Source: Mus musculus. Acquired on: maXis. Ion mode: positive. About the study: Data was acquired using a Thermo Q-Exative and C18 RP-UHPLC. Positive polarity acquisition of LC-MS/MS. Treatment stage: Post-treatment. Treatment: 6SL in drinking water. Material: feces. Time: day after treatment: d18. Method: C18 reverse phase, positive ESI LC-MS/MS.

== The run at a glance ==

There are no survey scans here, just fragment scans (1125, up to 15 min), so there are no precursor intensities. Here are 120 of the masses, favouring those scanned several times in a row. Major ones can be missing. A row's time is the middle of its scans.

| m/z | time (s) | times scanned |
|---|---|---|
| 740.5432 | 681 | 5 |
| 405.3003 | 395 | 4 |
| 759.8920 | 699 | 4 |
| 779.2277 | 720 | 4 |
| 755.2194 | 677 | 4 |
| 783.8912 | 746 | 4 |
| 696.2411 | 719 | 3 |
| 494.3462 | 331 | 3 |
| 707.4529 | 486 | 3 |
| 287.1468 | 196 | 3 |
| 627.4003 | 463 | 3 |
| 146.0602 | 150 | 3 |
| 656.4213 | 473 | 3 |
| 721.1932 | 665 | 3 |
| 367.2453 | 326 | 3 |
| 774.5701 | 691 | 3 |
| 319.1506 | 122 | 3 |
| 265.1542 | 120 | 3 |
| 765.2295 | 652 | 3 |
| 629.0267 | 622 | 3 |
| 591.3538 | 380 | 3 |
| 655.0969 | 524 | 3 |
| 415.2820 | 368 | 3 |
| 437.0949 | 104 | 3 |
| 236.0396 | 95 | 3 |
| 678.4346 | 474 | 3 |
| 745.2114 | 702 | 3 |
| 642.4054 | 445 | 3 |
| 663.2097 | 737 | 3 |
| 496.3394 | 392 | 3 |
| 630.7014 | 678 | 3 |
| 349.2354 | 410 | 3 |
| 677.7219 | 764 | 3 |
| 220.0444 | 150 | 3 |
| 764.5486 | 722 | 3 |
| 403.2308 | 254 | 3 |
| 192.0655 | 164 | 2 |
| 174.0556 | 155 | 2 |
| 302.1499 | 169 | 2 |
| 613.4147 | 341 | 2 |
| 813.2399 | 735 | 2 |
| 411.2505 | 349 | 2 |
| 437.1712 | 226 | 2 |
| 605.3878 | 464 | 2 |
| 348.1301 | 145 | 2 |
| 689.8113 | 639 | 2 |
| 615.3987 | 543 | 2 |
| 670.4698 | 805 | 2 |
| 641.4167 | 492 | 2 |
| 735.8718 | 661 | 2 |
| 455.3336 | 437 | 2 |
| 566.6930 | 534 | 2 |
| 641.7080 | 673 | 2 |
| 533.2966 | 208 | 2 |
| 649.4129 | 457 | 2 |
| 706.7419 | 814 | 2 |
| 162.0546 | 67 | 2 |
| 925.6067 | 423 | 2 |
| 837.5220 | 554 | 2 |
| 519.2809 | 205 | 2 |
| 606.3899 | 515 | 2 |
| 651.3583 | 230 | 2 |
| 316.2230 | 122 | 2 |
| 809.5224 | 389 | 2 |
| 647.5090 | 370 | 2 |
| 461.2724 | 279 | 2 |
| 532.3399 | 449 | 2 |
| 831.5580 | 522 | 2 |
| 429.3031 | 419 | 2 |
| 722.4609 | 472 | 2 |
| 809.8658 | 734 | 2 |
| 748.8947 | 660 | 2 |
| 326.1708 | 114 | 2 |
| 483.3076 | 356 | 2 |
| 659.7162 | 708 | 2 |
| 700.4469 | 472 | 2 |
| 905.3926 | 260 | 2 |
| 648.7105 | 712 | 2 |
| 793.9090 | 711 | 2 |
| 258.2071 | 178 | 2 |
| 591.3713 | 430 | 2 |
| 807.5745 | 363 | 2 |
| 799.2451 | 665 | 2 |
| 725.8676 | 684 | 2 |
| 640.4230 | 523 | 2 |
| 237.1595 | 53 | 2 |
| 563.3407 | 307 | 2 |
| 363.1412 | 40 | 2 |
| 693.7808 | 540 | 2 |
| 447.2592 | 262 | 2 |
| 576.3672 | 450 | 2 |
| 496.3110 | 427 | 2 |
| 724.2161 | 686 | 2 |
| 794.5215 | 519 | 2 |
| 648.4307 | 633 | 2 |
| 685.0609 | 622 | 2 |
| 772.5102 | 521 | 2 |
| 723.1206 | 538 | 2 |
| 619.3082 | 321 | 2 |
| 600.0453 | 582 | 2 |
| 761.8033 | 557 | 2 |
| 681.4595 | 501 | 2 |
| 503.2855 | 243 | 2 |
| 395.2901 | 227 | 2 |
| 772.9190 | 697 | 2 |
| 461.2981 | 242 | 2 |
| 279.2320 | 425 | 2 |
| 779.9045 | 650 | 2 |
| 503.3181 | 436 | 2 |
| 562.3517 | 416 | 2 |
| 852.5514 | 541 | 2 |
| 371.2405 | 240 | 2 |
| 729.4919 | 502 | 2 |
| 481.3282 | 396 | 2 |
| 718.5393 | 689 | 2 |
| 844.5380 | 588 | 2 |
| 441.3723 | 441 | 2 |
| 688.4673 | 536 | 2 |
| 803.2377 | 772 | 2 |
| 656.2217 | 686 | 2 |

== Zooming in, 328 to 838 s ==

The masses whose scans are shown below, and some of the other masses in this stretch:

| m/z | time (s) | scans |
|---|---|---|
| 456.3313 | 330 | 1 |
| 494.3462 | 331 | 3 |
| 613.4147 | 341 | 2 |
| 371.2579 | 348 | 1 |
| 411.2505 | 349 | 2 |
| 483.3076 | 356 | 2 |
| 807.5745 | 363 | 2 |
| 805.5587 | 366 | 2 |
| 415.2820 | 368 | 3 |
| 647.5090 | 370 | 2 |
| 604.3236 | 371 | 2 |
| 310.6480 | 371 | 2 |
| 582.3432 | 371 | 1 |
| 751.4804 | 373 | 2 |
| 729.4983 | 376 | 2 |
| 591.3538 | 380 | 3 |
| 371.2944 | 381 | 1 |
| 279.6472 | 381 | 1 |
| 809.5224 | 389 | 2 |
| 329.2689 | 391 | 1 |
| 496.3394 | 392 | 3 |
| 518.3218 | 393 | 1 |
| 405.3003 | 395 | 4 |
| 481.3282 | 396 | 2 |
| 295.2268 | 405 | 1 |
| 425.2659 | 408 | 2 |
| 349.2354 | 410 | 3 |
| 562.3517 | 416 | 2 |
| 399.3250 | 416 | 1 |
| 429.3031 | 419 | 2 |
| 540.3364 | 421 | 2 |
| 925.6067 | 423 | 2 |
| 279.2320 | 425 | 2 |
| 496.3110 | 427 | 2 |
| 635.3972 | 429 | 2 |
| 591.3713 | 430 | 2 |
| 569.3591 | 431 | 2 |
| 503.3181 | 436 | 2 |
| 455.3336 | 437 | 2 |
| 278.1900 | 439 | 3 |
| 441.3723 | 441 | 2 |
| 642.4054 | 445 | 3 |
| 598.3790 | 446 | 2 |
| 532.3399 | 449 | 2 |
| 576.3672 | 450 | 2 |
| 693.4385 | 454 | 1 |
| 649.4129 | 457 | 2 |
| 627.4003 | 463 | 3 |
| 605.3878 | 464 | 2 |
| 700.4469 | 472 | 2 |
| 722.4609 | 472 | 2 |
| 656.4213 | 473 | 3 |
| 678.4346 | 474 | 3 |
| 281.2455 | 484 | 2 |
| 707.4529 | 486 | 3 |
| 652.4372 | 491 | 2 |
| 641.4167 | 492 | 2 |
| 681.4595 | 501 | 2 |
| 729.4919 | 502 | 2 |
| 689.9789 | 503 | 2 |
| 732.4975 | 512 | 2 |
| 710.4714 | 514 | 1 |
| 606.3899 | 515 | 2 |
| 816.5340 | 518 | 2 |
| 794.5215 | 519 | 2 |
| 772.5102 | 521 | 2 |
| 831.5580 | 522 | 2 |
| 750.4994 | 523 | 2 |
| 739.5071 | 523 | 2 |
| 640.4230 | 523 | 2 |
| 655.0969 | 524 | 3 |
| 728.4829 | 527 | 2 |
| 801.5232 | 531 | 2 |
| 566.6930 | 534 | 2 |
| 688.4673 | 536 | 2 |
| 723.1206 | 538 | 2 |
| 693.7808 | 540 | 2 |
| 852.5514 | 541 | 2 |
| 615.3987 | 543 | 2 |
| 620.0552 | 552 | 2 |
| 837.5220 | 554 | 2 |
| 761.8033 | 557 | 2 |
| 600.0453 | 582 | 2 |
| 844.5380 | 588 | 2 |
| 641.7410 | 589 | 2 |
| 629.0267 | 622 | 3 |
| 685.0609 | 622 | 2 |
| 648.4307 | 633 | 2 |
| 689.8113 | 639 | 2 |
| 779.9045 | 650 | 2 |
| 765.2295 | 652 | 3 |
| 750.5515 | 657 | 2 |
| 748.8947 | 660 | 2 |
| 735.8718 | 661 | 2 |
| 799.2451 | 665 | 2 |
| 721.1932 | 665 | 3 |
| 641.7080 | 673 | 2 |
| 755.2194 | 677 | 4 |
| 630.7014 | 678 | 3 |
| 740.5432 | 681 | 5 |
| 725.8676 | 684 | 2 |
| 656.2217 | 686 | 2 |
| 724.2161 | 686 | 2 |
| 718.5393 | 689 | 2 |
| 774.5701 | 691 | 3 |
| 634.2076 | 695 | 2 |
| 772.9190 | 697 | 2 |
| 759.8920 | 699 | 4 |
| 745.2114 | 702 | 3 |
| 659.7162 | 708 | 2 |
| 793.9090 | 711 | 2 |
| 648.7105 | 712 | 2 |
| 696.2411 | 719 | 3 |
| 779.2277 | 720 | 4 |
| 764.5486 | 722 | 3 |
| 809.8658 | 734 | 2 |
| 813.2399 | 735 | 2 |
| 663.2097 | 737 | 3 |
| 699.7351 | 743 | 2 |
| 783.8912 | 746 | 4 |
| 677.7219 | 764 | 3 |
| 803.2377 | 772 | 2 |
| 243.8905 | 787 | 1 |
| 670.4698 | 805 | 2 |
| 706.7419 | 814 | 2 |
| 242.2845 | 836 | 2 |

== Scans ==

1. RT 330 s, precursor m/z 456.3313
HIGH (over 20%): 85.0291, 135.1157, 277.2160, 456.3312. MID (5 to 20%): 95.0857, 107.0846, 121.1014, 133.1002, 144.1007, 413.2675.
acylcarnitine; CAR 18:2;O2; C25H45NO6; [M+H]+. Only the carbons, unsaturation and extra oxygens of the chain are known.
Fragment ions: m/z 85.0291 C4H5O2+; m/z 95.0857 C7H11+; m/z 107.0846 C8H11+; m/z 121.1014 C9H13+; m/z 133.1002 C10H13+; m/z 135.1157 C10H15+; m/z 144.1007 C7H14NO2+; m/z 277.2160 C18H29O2+; m/z 456.3312 C25H46NO6+ precursor

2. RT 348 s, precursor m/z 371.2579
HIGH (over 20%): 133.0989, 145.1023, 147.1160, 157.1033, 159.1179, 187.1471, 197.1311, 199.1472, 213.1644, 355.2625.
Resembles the [M+H-2H2O]+ spectrum of 6a,12a-Dihydroxylithocholic acid (CC(CCC(=O)O)C1CCC2C3CC(O)C4CC(O)CCC4(C)C3CC(O)C12C, m/z 373.2737); the precursor differs by -H2. Ion formula C24H35O3+. The formula is firmer than the structure.
Fragment ions: m/z 145.1023 C11H13+; m/z 147.1160 C11H15+; m/z 159.1179 C12H15+; m/z 187.1471 C14H19+; m/z 197.1311 C15H17+; m/z 199.1472 C15H19+; m/z 213.1644 C16H21+

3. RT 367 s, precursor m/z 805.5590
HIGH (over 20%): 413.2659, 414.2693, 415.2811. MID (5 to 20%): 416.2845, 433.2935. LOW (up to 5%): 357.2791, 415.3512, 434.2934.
[M+Na]+ of C48H78O8; a weak lead is CC(CCC(=O)O)C1CCC2C3C(O)CC4CC(OC(=O)CCC(C)C5CCC6C7C(O)CC8CC(O)CCC8(C)C7CC(O)C56C)CCC4(C)C3CCC12C or something close to it. Another ion of the same compound would help confirm this. Confidence 0.51.
Fragment ions: m/z 357.2791 C24H37O2+

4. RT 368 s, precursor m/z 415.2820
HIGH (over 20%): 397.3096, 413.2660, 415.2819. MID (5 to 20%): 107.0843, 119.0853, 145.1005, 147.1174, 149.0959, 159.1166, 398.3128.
Ion formula C24H40NaO4+; adduct and structure open. This scan alone may not settle the call.

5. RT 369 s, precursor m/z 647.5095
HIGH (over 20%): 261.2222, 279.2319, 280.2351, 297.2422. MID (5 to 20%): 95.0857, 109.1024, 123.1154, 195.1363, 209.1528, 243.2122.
Tentative composition C36H71O9+. Confidence 0.57.
Fragment ions: m/z 95.0857 C7H11+; m/z 109.1024 C8H13+; m/z 123.1154 C9H15+; m/z 195.1363 C12H19O2+; m/z 209.1528 C13H21O2+; m/z 243.2122 C18H27+; m/z 261.2222 C18H29O+; m/z 279.2319 C18H31O2+; m/z 297.2422 C18H33O3+

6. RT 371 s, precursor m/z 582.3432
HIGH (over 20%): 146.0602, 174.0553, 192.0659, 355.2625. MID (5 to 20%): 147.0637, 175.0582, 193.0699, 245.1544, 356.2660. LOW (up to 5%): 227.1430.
Ion C34H48NO7+, likely [M+H]+ of C34H47NO7; structure open. This scan alone may not settle the call. Confidence 0.91.
Fragment ions: m/z 146.0602 C9H8NO+; m/z 174.0553 C10H8NO2+; m/z 192.0659 C10H10NO3+; m/z 245.1544 C16H21O2+; m/z 355.2625 C24H35O2+
Ranked candidates for C34H47NO7 [M+H]+: CC(CCC(=O)O)C1CCC2C3C(O)CC4CC(OC(=O)CC5C(=O)Nc6ccccc65)CCC4(C)C3CC(O)C12C (in silico), p=15%; other, p=85%

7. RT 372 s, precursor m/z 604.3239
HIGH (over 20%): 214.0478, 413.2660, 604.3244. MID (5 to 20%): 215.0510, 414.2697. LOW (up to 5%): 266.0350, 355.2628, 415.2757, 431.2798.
Elutes with scan 6, and together they fit one molecule, C34H47NO7, as [M+H]+ there and [M+Na]+ here. The ion is then C34H47NNaO7+.
Ranked candidates for C34H47NO7 [M+Na]+: CC(CCC(=O)O)C1CCC2C3C(O)CC4CC(OC(=O)CC5C(=O)Nc6ccccc65)CCC4(C)C3CC(O)C12C (in silico), p=23%; other, p=77%

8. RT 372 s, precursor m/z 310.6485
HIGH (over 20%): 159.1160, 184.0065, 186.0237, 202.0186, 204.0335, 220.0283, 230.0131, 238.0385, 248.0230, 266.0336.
No formula scored well. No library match.

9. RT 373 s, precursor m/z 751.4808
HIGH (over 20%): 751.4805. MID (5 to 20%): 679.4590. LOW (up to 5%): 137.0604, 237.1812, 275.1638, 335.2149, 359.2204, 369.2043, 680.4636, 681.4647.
Tentative composition C36H72NaO14+. Another ion of the same compound would help confirm this. Confidence 0.75.
Fragment ions: m/z 137.0604 C8H9O2+; m/z 237.1812 C13H26NaO2+; m/z 751.4805 C36H72NaO14+ precursor

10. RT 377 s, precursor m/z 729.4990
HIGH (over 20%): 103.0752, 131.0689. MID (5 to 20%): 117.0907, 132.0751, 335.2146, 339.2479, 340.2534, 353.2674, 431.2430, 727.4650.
Tentative composition C36H73O14+. This scan alone may not settle the call. Confidence 0.78.
Fragment ions: m/z 103.0752 C5H11O2+; m/z 117.0907 C6H13O2+; m/z 131.0689 C6H11O3+; m/z 353.2674 C21H37O4+
Ranked candidates for C36H72O14 [M+H]+: CC(O)COC(C)COC(C)COC(C)COC(C)COC(C)COC(C)COC(C)COC(C)COC(C)COC(C)COCCC(=O)O, p=15%; other, p=85%

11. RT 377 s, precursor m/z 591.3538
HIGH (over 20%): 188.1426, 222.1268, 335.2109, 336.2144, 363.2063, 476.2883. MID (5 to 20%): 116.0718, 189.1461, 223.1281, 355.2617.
Tentative composition C34H47N4O5+. Confidence 0.63.
Fragment ions: m/z 116.0718 C5H10NO2+; m/z 188.1426 C13H18N+; m/z 222.1268 C16H16N+; m/z 335.2109 C22H27N2O+; m/z 363.2063 C23H27N2O2+; m/z 476.2883 C29H38N3O3+

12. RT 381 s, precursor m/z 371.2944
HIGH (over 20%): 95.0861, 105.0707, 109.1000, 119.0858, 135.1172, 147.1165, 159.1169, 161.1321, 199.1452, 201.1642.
Ion formula C25H39O2+; adduct and structure open. Confidence 1.00. Class: Steroids and steroid derivatives.
Fragment ions: m/z 95.0861 C7H11+; m/z 105.0707 C8H9+; m/z 109.1000 C8H13+; m/z 119.0858 C9H11+; m/z 135.1172 C10H15+; m/z 147.1165 C11H15+; m/z 159.1169 C12H15+; m/z 161.1321 C12H17+; m/z 201.1642 C15H21+
Ranked candidates for C25H42O4 [M+H-2H2O]+: COC(=O)CCC(C)C1CCC2C3CCC4CC(O)CCC4(C)C3C(O)CC12C, p=6%; COC(=O)CCC(C)C1CCC2C3CC(O)C4CC(O)CCC4(C)C3CCC12C, p=4%; COC(=O)CCC(C)C1CCC2C3C(O)C(O)C4CCCCC4(C)C3CCC12C, p=4%; other, p=86%

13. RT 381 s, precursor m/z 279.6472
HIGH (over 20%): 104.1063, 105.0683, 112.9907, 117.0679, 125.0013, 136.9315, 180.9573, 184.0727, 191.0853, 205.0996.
No formula scored well. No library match.

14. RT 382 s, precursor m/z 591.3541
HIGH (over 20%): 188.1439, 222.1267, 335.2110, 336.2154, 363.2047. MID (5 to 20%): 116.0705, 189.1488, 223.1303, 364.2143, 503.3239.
Tentative composition C34H47N4O5+. Confidence 0.63.
Fragment ions: m/z 116.0705 C5H10NO2+; m/z 188.1439 C13H18N+; m/z 222.1267 C16H16N+; m/z 335.2110 C22H27N2O+

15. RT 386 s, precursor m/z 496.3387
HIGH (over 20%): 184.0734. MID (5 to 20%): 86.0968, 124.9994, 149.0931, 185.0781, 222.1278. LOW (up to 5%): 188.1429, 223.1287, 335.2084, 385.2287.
Ion formula C24H51NO7P+; adduct and structure open. Confidence 1.00. Class: Glycerophospholipids.
Fragment ions: m/z 86.0968 C5H12N+; m/z 124.9994 C2H6O4P+; m/z 184.0734 C5H15NO4P+; m/z 188.1429 C13H18N+; m/z 222.1278 C16H16N+

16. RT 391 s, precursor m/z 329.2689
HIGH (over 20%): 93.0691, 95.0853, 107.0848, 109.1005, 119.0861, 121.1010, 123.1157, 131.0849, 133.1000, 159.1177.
Ion C19H37O4+, likely [M+H]+ of C19H36O4; structure open. Confidence 0.79.
Fragment ions: m/z 93.0691 C7H9+; m/z 95.0853 C7H11+; m/z 107.0848 C8H11+; m/z 109.1005 C8H13+; m/z 119.0861 C9H11+; m/z 121.1010 C9H13+; m/z 123.1157 C9H15+; m/z 131.0849 C10H11+; m/z 133.1000 C10H13+; m/z 159.1177 C12H15+

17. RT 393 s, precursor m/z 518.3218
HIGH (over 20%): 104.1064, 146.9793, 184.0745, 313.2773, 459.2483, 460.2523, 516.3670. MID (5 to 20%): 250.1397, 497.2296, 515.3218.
Ion formula C24H50NNaO7P+; adduct and structure open. Confidence 0.98.
Fragment ions: m/z 104.1064 C5H14NO+; m/z 459.2483 C21H41NaO7P+

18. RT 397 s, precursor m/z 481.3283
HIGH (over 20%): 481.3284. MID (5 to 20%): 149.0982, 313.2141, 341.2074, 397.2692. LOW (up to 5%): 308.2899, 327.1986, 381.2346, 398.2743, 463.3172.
Precursor loses H2O to 463.3172. No formula scored well. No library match.

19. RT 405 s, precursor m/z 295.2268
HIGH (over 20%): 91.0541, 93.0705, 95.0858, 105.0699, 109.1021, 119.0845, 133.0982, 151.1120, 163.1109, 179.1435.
Ion formula C18H31O3+; adduct and structure open. Confidence 1.00.
Fragment ions: m/z 91.0541 C7H7+; m/z 93.0705 C7H9+; m/z 95.0858 C7H11+; m/z 105.0699 C8H9+; m/z 109.1021 C8H13+; m/z 119.0845 C9H11+; m/z 151.1120 C10H15O+; m/z 163.1109 C11H15O+; m/z 179.1435 C12H19O+

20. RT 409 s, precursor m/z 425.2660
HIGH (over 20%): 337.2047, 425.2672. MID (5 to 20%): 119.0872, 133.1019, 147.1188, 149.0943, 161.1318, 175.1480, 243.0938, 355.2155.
Tentative composition C25H38NaO4+. This scan alone may not settle the call.

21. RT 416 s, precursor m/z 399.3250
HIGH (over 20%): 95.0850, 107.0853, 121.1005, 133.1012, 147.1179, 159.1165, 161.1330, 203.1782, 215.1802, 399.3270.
Ion formula C27H43O2+; adduct and structure open. Confidence 0.98.
Fragment ions: m/z 95.0850 C7H11+; m/z 107.0853 C8H11+; m/z 121.1005 C9H13+; m/z 133.1012 C10H13+; m/z 147.1179 C11H15+; m/z 159.1165 C12H15+; m/z 161.1330 C12H17+; m/z 203.1782 C15H23+; m/z 215.1802 C16H23+; m/z 399.3270 C27H43O2+ precursor
Ranked candidates: 3beta,7beta-Dihydroxy-5beta-cholestan-26-oic acid, CC(CCCC(C)C1CCC2C3C(O)CC4CC(O)CCC4(C)C3CCC12C)C(=O)O as [M+H-2H2O]+, p=9%; 3-hydroxy-5-cholestenoic acid, CC(CCCC(C)C1CCC2C3CC=C4CC(O)CCC4(C)C3CCC12C)C(=O)O as [M+H-H2O]+, p=3%; other, p=88%

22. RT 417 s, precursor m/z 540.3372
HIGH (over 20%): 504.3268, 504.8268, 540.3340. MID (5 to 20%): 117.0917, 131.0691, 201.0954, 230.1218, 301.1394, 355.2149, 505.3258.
Low-mass fragments fit 117.0917 C6H13O2+. No formula scored well. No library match.

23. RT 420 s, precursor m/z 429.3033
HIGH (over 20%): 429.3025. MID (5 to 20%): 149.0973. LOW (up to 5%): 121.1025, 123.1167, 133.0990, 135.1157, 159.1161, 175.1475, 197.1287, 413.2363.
Tentative composition C27H41O4+. This scan alone may not settle the call.

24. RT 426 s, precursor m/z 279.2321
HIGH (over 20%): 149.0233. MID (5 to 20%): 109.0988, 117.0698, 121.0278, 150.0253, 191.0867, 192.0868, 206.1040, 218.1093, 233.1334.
Tentative composition C18H31O2+. This scan alone may not settle the call. Some main peaks are unassigned, so the spectrum may be mixed.

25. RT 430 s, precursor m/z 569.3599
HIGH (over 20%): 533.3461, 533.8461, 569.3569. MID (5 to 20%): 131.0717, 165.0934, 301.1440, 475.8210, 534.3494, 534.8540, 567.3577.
No formula scored well. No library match.

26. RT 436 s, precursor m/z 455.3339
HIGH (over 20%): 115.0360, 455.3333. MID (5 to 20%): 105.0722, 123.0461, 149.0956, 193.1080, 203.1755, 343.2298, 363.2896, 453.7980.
Tentative composition C24H48NaO6+. This scan alone may not settle the call.

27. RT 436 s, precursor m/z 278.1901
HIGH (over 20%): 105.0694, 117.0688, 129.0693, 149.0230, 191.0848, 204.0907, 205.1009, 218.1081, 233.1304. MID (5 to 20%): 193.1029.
Ion formula C20H24N+; adduct and structure open.

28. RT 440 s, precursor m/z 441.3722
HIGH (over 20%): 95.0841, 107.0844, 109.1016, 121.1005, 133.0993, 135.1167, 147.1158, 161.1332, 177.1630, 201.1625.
Ion formula C30H49O2+; adduct and structure open. Confidence 1.00.
Fragment ions: m/z 95.0841 C7H11+; m/z 107.0844 C8H11+; m/z 109.1016 C8H13+; m/z 121.1005 C9H13+; m/z 135.1167 C10H15+; m/z 147.1158 C11H15+; m/z 161.1332 C12H17+; m/z 177.1630 C13H21+; m/z 201.1625 C15H21+

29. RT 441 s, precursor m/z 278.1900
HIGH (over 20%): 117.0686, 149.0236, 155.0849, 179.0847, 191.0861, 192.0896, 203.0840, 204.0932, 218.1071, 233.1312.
Ion formula C20H24N+; adduct and structure open. Some main peaks are unassigned, so the spectrum may be mixed.

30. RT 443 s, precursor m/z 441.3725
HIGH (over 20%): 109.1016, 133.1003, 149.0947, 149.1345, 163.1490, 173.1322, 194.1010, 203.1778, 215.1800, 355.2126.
Ion formula C30H49O2+; adduct and structure open.

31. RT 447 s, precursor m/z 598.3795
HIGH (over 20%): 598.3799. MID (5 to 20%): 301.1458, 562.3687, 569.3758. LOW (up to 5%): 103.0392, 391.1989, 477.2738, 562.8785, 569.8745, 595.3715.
Low-mass fragments fit 103.0392 C4H7O3+. No formula scored well. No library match.

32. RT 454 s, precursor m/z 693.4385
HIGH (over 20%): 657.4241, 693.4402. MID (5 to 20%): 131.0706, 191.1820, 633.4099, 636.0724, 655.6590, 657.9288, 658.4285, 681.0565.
No formula scored well. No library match.

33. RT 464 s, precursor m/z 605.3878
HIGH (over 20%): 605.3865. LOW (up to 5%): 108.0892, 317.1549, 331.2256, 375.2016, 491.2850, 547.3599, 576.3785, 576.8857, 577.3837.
No formula scored well. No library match.

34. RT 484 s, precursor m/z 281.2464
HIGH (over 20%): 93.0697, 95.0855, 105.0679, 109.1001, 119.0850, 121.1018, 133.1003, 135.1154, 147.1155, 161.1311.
Ion formula C18H33O2+; adduct and structure open. This scan alone may not settle the call. Confidence 0.97.
Fragment ions: m/z 93.0697 C7H9+; m/z 95.0855 C7H11+; m/z 109.1001 C8H13+; m/z 119.0850 C9H11+; m/z 121.1018 C9H13+; m/z 133.1003 C10H13+; m/z 135.1154 C10H15+; m/z 147.1155 C11H15+

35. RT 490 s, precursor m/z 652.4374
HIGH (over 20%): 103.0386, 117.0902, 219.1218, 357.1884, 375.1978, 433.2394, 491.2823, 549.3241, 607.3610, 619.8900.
Low-mass fragments fit 103.0386 C4H7O3+. No formula scored well. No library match.

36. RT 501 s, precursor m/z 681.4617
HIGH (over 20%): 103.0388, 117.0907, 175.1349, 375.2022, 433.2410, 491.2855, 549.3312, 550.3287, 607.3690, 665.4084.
Low-mass fragments fit 103.0388 C4H7O3+. No formula scored well. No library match.

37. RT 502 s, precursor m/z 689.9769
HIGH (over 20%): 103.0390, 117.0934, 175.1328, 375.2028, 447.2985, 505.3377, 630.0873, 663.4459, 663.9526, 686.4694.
Low-mass fragments fit 103.0390 C4H7O3+. No formula scored well. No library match.

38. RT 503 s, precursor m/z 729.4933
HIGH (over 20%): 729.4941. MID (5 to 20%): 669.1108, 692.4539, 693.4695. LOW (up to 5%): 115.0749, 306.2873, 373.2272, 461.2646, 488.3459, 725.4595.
Precursor loses 2 H2O to 693.4695. No formula scored well. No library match.

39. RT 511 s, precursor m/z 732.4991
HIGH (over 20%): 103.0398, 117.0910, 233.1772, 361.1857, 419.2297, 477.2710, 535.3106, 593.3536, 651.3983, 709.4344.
No formula scored well. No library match.

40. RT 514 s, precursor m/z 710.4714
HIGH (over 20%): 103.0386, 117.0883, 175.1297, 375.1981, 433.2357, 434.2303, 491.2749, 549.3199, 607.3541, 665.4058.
Low-mass fragments fit 103.0386 C4H7O3+. No formula scored well. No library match.

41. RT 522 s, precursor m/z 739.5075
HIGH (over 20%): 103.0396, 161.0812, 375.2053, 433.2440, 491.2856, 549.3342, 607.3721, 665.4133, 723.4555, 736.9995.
No formula scored well. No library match.

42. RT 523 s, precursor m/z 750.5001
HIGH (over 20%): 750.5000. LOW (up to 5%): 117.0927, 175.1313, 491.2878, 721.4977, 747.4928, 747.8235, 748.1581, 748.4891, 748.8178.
No formula scored well. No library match.

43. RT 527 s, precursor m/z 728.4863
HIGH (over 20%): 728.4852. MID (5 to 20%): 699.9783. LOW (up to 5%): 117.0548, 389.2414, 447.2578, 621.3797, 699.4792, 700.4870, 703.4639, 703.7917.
Precursor loses CO to 700.4870. Low-mass fragments fit 117.0548 C5H9O3+. No formula scored well. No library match.

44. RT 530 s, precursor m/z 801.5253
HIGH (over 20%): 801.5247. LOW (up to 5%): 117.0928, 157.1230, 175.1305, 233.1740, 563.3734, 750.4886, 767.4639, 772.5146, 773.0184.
Low-mass fragments fit 157.1230 C9H17O2+. No formula scored well. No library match.

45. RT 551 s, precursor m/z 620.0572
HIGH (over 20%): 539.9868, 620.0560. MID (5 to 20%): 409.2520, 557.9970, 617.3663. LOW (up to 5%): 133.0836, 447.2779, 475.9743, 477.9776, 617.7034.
Likely inorganic or metal-containing ion. This scan alone may not settle the call. Confidence 0.74.

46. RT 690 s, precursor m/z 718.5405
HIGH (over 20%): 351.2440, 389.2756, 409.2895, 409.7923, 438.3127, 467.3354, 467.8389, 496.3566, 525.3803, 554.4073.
Tentative composition C39H77NO8P+. This scan alone may not settle the call.

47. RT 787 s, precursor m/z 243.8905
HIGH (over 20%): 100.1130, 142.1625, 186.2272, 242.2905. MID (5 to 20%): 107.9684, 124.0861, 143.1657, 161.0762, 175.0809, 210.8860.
No formula scored well. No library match.

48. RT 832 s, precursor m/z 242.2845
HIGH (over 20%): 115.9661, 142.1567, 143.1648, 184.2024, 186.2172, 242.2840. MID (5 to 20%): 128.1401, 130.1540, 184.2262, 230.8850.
Ion formula C16H36N+; adduct and structure open. Some main peaks are unassigned, so the spectrum may be mixed.

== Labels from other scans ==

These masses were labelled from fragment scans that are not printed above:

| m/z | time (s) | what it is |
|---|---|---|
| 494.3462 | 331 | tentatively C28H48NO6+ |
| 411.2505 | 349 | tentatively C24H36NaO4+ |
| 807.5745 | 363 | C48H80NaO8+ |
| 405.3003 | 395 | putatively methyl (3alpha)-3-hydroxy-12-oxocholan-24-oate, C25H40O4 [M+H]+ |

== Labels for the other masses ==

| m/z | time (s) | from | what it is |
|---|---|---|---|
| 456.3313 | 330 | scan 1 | CAR 18:2;O2, C25H45NO6 [M+H]+ |
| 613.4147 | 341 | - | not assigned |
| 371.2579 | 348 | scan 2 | C24H35O3+ |
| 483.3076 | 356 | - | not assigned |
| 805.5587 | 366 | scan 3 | tentatively CC(CCC(=O)O)C1CCC2C3C(O)CC4CC(OC(=O)CCC(C)C5CCC6C7C(O)CC8CC(O)CCC8(C)C7CC(O)C56C)CCC4(C)C3CCC12C or an isomer, C48H78O8 [M+Na]+ |
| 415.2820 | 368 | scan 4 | probably C24H40NaO4+ |
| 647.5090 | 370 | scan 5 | tentatively C36H71O9+ |
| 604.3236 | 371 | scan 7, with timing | probably [M+Na]+ of the molecule that gives 582.3432 (C34H47NO7) |
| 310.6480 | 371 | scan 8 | not assigned |
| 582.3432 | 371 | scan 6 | probably C34H47NO7 [M+H]+ |
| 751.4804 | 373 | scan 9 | tentatively C36H72NaO14+ |
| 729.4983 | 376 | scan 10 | tentatively C36H73O14+ |
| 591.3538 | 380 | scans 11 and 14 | tentatively C34H47N4O5+ |
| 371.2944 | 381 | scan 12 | C25H39O2+ |
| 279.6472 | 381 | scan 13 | not assigned |
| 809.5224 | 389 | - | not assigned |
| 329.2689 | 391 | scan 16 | probably C19H36O4 [M+H]+ |
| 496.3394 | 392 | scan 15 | C24H51NO7P+ |
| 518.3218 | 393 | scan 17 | C24H50NNaO7P+, in a PEG-type series, so probably a contaminant |
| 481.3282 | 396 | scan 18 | not assigned |
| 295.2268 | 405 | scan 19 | C18H31O3+ |
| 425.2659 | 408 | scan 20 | tentatively C25H38NaO4+ |
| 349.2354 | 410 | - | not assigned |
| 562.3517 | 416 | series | likely a PEG-type polymer or detergent, in a series 44.026 Da apart in neutral mass |
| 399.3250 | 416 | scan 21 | C27H43O2+ |
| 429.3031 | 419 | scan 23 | tentatively C27H41O4+ |
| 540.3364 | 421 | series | likely a PEG-type polymer or detergent, in a series 44.026 Da apart in neutral mass |
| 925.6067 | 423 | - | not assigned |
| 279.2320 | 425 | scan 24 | tentatively C18H31O2+ (the spectrum may be mixed) |
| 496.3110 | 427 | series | likely a PEG-type polymer or detergent, in a series 44.026 Da apart in neutral mass |
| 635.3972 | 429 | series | likely a PEG-type polymer or detergent, in a series 44.026 Da apart in neutral mass |
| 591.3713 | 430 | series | likely a PEG-type polymer or detergent, in a series 44.026 Da apart in neutral mass |
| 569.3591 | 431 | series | likely a PEG-type polymer or detergent, in a series 44.026 Da apart in neutral mass |
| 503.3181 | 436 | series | likely a PEG-type polymer or detergent, in a series 44.026 Da apart in neutral mass |
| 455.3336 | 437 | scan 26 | tentatively C24H48NaO6+ |
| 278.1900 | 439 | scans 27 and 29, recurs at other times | probably C20H24N+ (perhaps background, or a peak's tail) |
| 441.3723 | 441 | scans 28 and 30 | C30H49O2+ |
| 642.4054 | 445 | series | likely a PEG-type polymer or detergent, in a series 44.026 Da apart in neutral mass |
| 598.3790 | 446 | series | likely a PEG-type polymer or detergent, in a series 44.026 Da apart in neutral mass |
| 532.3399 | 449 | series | likely a PEG-type polymer or detergent, in a series 44.026 Da apart in neutral mass |
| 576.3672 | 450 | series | likely a PEG-type polymer or detergent, in a series 44.026 Da apart in neutral mass |
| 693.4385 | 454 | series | likely a PEG-type polymer or detergent, in a series 44.026 Da apart in neutral mass |
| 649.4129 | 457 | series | likely a PEG-type polymer or detergent, in a series 44.026 Da apart in neutral mass |
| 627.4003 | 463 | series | likely a PEG-type polymer or detergent, in a series 44.026 Da apart in neutral mass |
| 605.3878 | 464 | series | likely a PEG-type polymer or detergent, in a series 44.026 Da apart in neutral mass |
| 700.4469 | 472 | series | likely a PEG-type polymer or detergent, in a series 44.026 Da apart in neutral mass |
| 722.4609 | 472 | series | likely a PEG-type polymer or detergent, in a series 44.026 Da apart in neutral mass |
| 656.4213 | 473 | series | likely a PEG-type polymer or detergent, in a series 44.026 Da apart in neutral mass |
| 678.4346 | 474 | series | likely a PEG-type polymer or detergent, in a series 44.026 Da apart in neutral mass |
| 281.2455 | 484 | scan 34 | probably C18H33O2+ |
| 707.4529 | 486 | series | likely a PEG-type polymer or detergent, in a series 44.026 Da apart in neutral mass |
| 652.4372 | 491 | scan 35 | not assigned |
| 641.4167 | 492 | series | likely a PEG-type polymer or detergent, in a series 44.026 Da apart in neutral mass |
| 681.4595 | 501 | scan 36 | not assigned |
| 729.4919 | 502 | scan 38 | not assigned |
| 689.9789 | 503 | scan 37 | not assigned |
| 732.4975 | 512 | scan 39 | not assigned |
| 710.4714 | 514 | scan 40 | not assigned |
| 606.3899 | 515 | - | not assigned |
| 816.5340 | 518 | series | likely a PEG-type polymer or detergent, in a series 44.026 Da apart in neutral mass |
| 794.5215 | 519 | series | likely a PEG-type polymer or detergent, in a series 44.026 Da apart in neutral mass |
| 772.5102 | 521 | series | likely a PEG-type polymer or detergent, in a series 44.026 Da apart in neutral mass |
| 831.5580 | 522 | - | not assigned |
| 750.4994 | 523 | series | likely a PEG-type polymer or detergent, in a series 44.026 Da apart in neutral mass |
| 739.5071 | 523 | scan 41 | not assigned |
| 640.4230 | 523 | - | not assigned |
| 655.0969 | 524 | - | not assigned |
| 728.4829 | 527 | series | likely a PEG-type polymer or detergent, in a series 44.026 Da apart in neutral mass |
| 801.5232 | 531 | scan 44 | not assigned |
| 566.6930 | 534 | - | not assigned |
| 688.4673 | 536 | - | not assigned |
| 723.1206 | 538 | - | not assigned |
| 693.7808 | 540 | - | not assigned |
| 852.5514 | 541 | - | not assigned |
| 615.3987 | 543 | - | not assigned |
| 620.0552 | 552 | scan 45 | probably an inorganic or metal-containing ion |
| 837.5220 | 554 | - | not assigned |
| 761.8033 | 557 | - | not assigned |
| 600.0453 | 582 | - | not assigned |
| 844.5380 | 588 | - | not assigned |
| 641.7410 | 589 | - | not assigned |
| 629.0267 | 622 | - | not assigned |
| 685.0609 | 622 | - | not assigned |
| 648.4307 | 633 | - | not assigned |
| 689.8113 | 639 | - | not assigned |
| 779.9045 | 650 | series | likely a PEG-type polymer or detergent, in a series 44.026 Da apart in neutral mass |
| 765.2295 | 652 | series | likely a PEG-type polymer or detergent, in a series 44.026 Da apart in neutral mass |
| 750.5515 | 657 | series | likely a PEG-type polymer or detergent, in a series 44.026 Da apart in neutral mass |
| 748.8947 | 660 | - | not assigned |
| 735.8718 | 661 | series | likely a PEG-type polymer or detergent, in a series 44.026 Da apart in neutral mass |
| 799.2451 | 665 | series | likely a PEG-type polymer or detergent, in a series 44.026 Da apart in neutral mass |
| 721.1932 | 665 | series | likely a PEG-type polymer or detergent, in a series 44.026 Da apart in neutral mass |
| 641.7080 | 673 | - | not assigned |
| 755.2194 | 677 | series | likely a PEG-type polymer or detergent, in a series 44.026 Da apart in neutral mass |
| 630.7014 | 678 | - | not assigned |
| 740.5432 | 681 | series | likely a PEG-type polymer or detergent, in a series 44.026 Da apart in neutral mass |
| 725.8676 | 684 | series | likely a PEG-type polymer or detergent, in a series 44.026 Da apart in neutral mass |
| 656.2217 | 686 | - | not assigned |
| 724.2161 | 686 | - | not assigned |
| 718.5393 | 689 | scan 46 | tentatively C39H77NO8P+ |
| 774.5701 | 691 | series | likely a PEG-type polymer or detergent, in a series 44.026 Da apart in neutral mass |
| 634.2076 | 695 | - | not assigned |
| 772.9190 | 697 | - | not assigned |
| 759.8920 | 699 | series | likely a PEG-type polymer or detergent, in a series 44.026 Da apart in neutral mass |
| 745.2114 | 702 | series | likely a PEG-type polymer or detergent, in a series 44.026 Da apart in neutral mass |
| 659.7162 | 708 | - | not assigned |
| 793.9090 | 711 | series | likely a PEG-type polymer or detergent, in a series 44.026 Da apart in neutral mass |
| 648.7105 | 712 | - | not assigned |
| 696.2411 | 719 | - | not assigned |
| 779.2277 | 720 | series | likely a PEG-type polymer or detergent, in a series 44.026 Da apart in neutral mass |
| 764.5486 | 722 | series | likely a PEG-type polymer or detergent, in a series 44.026 Da apart in neutral mass |
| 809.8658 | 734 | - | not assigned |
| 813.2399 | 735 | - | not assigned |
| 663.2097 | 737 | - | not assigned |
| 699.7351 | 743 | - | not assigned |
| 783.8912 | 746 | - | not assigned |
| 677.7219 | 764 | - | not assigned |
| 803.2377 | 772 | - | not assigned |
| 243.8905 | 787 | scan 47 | not assigned |
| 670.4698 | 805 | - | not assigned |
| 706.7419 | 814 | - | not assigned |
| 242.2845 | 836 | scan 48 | probably C16H36N+ (the spectrum may be mixed) |

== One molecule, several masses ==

- At 371 s, 2 masses probably come from one molecule, C34H47NO7: 582.3432 [M+H]+ and 604.3236 [M+Na]+.